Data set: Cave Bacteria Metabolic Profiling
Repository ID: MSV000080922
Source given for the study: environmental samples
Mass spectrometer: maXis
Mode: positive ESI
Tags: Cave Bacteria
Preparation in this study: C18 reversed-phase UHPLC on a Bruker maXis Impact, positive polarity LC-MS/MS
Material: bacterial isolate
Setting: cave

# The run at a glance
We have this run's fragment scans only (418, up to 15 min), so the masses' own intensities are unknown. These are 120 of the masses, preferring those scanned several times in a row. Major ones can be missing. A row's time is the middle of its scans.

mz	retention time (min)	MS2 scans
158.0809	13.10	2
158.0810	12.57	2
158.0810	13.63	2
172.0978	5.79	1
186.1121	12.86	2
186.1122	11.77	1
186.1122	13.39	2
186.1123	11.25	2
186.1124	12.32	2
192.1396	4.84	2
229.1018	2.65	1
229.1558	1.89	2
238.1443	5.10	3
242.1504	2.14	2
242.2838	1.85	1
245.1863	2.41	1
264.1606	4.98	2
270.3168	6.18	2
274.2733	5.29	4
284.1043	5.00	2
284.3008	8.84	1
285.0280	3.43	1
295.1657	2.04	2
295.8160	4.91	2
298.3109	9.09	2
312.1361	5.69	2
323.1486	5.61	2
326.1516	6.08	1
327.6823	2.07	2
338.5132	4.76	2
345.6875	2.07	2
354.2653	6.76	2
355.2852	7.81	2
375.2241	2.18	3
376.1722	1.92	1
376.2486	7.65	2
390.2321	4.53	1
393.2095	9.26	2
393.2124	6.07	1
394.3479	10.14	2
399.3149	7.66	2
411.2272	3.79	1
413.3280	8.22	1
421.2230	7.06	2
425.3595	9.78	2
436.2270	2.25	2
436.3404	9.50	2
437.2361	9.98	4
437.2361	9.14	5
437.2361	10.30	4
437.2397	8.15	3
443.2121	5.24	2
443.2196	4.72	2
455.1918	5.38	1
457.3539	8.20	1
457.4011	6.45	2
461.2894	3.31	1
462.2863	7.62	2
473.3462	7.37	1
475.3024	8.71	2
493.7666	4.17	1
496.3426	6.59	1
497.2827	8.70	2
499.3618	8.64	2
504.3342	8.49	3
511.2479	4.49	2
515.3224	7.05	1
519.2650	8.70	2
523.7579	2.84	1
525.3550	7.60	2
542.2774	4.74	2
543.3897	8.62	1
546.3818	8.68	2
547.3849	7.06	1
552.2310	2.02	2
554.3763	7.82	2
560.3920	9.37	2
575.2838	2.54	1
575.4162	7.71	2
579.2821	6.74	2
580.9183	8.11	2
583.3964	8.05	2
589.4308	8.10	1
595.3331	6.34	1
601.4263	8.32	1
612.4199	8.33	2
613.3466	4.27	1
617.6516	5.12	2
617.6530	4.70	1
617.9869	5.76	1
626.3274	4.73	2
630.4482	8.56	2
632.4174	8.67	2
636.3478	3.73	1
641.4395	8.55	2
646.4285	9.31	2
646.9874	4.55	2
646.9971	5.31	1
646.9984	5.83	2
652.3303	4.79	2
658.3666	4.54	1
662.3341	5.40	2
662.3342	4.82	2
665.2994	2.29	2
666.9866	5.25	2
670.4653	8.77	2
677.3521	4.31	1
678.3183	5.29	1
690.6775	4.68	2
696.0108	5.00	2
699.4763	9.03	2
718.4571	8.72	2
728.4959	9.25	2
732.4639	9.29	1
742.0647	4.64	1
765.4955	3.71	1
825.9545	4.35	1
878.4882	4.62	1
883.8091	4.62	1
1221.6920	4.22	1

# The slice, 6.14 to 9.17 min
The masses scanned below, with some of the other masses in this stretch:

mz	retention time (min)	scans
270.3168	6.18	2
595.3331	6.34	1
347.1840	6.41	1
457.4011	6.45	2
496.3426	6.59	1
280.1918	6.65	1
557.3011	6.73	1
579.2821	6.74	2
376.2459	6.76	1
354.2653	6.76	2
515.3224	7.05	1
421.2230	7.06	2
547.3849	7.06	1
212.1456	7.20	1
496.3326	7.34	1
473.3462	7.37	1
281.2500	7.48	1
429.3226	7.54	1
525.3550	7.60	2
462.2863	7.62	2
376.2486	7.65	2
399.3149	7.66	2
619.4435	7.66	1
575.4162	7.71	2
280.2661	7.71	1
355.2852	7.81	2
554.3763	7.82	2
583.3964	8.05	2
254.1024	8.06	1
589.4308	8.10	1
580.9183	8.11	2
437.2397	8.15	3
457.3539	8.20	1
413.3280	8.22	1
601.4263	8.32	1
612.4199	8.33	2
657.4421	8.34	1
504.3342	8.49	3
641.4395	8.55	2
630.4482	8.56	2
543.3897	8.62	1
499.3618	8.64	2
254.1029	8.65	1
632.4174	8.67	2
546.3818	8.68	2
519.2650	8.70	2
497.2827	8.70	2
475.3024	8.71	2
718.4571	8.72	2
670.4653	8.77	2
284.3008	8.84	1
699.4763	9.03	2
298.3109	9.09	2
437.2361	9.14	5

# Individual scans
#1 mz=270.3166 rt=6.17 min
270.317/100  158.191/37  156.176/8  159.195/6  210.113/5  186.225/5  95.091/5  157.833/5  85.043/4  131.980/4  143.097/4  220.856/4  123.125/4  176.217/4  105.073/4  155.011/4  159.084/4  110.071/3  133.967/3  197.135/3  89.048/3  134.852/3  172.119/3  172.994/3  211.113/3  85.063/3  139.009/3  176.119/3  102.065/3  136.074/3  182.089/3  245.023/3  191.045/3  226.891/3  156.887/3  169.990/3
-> Fragment formulas: 158.191 C10H24N+, 156.176 C10H22N+. Best ion formula, uncertain: C18H40N+.

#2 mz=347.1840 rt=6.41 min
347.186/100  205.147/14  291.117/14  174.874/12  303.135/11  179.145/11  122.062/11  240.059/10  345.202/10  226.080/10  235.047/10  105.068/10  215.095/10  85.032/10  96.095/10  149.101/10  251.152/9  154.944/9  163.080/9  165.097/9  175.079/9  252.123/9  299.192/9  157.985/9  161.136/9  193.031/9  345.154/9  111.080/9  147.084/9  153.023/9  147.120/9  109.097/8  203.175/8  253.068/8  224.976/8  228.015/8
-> Best ion formula, uncertain: C18H28NaO5+. Another ion of the same compound would help confirm this.

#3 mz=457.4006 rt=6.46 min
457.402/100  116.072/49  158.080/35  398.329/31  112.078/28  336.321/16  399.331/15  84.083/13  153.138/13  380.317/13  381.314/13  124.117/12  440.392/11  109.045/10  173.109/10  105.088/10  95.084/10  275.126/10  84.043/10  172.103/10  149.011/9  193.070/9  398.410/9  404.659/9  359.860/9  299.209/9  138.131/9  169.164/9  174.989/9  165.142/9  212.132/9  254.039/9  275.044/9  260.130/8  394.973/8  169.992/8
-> Formula candidates: C26H53N2O4+, score 0.16. Neutral losses: C3H9N to 398.329. Fragments with one fitting formula: 116.072 C5H10NO2+, 84.083 C5H10N+.

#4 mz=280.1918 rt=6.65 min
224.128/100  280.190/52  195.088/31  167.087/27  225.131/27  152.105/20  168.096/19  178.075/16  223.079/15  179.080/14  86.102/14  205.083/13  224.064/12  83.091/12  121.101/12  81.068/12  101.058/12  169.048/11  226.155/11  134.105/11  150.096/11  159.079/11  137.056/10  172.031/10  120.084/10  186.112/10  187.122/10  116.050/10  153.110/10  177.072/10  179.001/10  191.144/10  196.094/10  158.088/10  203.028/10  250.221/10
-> Assigned product ions: 224.128 C12H18NO3+, 167.087 C13H11+, 121.101 C9H13+. Ion C16H26NO3+, likely [M+H]+ of C16H25NO3; structure open.

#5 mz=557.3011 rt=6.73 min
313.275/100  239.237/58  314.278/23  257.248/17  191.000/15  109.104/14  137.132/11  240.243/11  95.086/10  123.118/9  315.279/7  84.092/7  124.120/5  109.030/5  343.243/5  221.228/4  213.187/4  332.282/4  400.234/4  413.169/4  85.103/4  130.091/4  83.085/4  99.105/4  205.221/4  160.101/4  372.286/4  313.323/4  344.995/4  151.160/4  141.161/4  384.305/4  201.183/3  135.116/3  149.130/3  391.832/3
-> Assigned product ions: 313.275 C19H37O3+, 257.248 C16H33O2+, 239.237 C16H31O+. A weak lead: SQMG 16:0, C25H48O11S, [M+H]+.

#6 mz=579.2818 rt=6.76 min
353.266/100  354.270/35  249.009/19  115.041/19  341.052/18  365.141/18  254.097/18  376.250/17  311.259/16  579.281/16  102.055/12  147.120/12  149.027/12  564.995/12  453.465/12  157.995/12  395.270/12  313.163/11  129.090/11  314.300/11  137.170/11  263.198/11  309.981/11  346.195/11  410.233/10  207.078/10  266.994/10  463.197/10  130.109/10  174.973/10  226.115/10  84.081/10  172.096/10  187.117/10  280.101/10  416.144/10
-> Comes out with scan 5, and together they fit one molecule, C25H48O11S, as [M+H]+ there and [M+Na]+ here. A weak lead: SQMG 16:0, C25H48O11S, [M+Na]+. A better scan would help confirm this.

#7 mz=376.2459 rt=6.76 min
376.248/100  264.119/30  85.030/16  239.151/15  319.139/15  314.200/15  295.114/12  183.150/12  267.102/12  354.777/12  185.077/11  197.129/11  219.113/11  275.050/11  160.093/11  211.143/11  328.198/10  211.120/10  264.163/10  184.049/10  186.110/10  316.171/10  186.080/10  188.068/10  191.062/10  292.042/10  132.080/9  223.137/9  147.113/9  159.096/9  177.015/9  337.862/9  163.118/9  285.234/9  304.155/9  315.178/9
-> Composition C20H35NNaO4+; not identified further. Another ion of the same compound would help confirm this.

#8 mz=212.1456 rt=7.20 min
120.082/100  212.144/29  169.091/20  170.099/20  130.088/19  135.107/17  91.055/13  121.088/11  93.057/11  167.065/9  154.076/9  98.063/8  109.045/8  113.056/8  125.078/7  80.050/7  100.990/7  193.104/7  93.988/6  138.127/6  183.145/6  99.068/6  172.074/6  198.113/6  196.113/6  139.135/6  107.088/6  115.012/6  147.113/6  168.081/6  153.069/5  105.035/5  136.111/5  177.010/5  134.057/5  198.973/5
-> Ion C15H18N+, likely [M+H]+ of C15H17N; structure open. A better scan would help confirm this.

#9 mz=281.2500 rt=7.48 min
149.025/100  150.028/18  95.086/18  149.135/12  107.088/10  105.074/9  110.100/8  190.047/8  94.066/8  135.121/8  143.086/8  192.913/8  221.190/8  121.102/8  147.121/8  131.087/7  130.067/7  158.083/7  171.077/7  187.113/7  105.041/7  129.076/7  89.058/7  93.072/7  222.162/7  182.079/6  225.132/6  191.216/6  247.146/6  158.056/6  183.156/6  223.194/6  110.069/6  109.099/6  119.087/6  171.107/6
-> Best ion formula, uncertain: C18H33O2+. A better scan would help confirm this. Much of the strong signal is not assigned to this ion.

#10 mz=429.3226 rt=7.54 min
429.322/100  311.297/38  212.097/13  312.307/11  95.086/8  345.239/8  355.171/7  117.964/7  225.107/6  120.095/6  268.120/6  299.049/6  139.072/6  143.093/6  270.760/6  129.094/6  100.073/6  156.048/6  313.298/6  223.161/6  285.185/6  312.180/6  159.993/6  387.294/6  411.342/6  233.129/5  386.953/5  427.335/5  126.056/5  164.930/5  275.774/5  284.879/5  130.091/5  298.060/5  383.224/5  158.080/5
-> Fragments with one fitting formula: 95.086 C7H11+.

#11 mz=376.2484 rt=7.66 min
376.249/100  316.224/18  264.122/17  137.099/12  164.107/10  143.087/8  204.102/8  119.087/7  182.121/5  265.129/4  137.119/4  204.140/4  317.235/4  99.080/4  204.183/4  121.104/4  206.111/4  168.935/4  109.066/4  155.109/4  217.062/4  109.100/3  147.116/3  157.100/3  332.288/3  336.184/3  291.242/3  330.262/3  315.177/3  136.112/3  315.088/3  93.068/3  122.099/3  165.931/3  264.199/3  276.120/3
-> Best ion formula, uncertain: C22H34NO4+. A better scan would help confirm this.

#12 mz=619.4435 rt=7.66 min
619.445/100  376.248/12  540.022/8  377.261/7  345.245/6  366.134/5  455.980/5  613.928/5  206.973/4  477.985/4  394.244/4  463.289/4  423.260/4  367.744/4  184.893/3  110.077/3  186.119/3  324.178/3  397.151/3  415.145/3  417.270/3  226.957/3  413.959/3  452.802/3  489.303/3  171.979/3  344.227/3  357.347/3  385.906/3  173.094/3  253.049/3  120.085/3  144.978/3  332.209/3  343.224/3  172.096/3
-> Best ion formula, uncertain: C31H64NaO10+. Another ion of the same compound would help confirm this.

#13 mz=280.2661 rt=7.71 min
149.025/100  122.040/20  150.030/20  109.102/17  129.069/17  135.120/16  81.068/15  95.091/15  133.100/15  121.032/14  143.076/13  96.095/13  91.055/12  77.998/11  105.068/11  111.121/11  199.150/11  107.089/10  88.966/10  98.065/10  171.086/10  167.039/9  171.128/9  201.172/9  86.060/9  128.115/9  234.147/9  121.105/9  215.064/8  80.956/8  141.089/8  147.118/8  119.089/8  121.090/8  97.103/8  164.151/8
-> Fragments with one fitting formula: 109.102 C8H13+, 97.103 C7H13+, 86.060 C4H8NO+.

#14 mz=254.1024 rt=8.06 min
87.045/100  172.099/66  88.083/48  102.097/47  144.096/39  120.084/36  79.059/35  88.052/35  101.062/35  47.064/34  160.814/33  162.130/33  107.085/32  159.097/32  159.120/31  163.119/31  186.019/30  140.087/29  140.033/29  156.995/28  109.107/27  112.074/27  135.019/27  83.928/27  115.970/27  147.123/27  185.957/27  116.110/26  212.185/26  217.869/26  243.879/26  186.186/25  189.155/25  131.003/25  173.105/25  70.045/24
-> Fragments with one fitting formula: 147.123 C5H15N4O+, 87.045 C4H7O2+.

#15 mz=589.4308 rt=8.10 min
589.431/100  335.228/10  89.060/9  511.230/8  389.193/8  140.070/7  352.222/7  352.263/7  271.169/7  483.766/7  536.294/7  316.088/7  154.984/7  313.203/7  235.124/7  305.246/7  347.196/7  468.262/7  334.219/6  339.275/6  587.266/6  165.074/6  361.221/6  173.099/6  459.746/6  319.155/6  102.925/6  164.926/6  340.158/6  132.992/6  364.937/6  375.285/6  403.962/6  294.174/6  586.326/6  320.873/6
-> Best ion formula, uncertain: C30H62NaO9+. Another ion of the same compound would help confirm this.

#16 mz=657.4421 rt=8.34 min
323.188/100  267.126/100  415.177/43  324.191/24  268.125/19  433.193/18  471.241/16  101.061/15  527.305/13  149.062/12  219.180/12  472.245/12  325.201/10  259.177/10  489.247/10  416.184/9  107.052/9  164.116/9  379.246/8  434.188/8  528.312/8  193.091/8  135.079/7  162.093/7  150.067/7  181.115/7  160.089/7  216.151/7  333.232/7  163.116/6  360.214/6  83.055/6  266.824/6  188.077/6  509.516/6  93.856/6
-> Fragment formulas: 471.241 C27H35O7+, 415.177 C23H27O7+, 323.188 C18H27O5+, 101.061 C5H9O2+. [M+H]+ of C39H60O8; best candidate, uncertain: CC(C)(C)c1cc(CCC(=O)OCC(CO)(CO)COC(=O)CCc2cc(C(C)(C)C)c(O)c(C(C)(C)C)c2)cc(C(C)(C)C)c1O. Class: Benzene and substituted derivatives.
Structure candidates for C39H60O8 [M+H]+, most likely first: CC(C)(C)c1cc(CCC(=O)OCC(CO)(CO)COC(=O)CCc2cc(C(C)(C)C)c(O)c(C(C)(C)C)c2)cc(C(C)(C)C)c1O, p=61%; CC(C)(C)c1cc(CCC(=O)OCC(C)(COC(=O)CCc2cc(C(C)(C)C)c(O)c(C(C)(C)C)c2)C(O)O)cc(C(C)(C)C)c1O, p=7%; other, p=32%

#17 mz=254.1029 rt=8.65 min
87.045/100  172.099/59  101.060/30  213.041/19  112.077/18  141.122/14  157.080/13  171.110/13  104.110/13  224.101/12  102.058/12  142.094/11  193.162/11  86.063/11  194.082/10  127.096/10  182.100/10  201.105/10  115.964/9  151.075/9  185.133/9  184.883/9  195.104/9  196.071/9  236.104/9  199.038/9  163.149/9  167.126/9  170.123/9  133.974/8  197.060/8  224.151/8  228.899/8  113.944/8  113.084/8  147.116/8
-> Assigned product ions: 194.082 C10H12NO3+, 112.077 C6H10NO+, 101.060 C5H9O2+, 87.045 C4H7O2+. Best ion formula, uncertain: C12H16NO5+. Much of the strong signal is not assigned to this ion.

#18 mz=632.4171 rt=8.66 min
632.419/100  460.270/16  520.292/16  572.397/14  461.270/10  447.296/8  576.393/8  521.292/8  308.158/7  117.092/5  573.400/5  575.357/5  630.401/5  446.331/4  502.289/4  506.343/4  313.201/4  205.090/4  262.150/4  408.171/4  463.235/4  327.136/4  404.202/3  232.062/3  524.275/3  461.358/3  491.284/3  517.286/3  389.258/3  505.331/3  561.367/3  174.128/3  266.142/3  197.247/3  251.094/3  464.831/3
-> Best ion formula, uncertain: C34H59NNaO8+. A better scan would help confirm this.

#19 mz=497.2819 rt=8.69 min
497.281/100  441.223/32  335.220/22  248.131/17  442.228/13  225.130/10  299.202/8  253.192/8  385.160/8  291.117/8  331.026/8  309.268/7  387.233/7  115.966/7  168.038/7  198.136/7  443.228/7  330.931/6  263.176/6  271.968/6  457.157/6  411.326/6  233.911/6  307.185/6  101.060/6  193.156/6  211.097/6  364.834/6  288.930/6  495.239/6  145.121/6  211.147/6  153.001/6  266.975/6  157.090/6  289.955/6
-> Best ion formula, uncertain: C28H43NaO4P+. Another ion of the same compound would help confirm this.

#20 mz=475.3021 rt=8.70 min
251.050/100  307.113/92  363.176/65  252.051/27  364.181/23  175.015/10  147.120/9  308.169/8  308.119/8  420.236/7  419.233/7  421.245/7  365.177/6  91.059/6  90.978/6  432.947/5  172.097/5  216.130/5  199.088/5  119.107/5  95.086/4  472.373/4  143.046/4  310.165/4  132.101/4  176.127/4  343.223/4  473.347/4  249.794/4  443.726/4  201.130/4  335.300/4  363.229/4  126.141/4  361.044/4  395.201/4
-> Fragments: 363.176 C20H28O4P+, 307.113 C16H20O4P+, 175.015 C6H8O4P+. Best ion formula, uncertain: C28H44O4P+. Class: Organic phosphoric acids and derivatives.

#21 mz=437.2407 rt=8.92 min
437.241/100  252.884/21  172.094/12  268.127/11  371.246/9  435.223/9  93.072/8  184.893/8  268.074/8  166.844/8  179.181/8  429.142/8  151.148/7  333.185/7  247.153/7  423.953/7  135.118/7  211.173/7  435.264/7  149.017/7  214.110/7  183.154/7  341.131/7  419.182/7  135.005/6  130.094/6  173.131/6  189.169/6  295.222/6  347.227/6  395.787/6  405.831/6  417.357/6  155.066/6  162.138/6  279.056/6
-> Fragments with one fitting formula: 135.118 C10H15+, 93.072 C7H9+.

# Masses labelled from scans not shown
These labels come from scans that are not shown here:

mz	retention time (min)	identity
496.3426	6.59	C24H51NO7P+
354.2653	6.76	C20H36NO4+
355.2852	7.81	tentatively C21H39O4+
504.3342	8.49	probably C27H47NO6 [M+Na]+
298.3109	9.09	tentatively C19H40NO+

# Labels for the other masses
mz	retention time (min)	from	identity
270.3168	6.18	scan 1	tentatively C18H40N+
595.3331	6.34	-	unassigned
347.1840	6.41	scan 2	tentatively C18H28NaO5+
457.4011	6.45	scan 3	unassigned
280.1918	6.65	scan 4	probably C16H25NO3 [M+H]+
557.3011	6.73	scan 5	tentatively SQMG 16:0, C25H48O11S [M+H]+
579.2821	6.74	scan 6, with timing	probably [M+Na]+ of the molecule that gives 557.3011 (tentatively SQMG 16:0)
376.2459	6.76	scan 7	probably C20H35NNaO4+
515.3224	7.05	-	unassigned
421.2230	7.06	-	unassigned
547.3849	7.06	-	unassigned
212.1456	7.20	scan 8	probably C15H17N [M+H]+
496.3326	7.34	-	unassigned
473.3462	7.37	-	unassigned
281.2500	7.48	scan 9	tentatively C18H33O2+ (the spectrum may be mixed)
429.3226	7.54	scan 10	unassigned
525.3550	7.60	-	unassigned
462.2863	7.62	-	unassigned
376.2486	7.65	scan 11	tentatively C22H34NO4+
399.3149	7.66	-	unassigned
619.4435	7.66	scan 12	tentatively C31H64NaO10+
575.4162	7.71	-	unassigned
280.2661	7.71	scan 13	unassigned
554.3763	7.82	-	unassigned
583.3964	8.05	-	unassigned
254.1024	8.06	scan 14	unassigned
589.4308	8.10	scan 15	tentatively C30H62NaO9+
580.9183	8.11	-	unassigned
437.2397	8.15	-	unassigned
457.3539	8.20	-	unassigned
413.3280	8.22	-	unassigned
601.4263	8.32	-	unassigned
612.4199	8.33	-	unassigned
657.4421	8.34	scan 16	tentatively CC(C)(C)c1cc(CCC(=O)OCC(CO)(CO)COC(=O)CCc2cc(C(C)(C)C)c(O)c(C(C)(C)C)c2)cc(C(C)(C)C)c1O, C39H60O8 [M+H]+, usually a lab contaminant
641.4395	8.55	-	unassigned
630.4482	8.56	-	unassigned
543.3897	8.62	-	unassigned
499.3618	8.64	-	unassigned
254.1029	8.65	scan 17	tentatively C12H16NO5+ (the spectrum may be mixed)
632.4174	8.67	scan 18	tentatively C34H59NNaO8+
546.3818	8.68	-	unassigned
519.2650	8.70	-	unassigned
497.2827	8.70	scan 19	tentatively C28H43NaO4P+
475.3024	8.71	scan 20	tentatively C28H44O4P+
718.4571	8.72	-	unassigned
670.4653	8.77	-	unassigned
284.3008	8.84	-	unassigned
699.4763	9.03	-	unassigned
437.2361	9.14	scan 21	unassigned

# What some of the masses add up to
- At 6.73 min, 2 masses probably come from one molecule, tentatively SQMG 16:0 (C25H48O11S): 557.3011 [M+H]+ and 579.2821 [M+Na]+.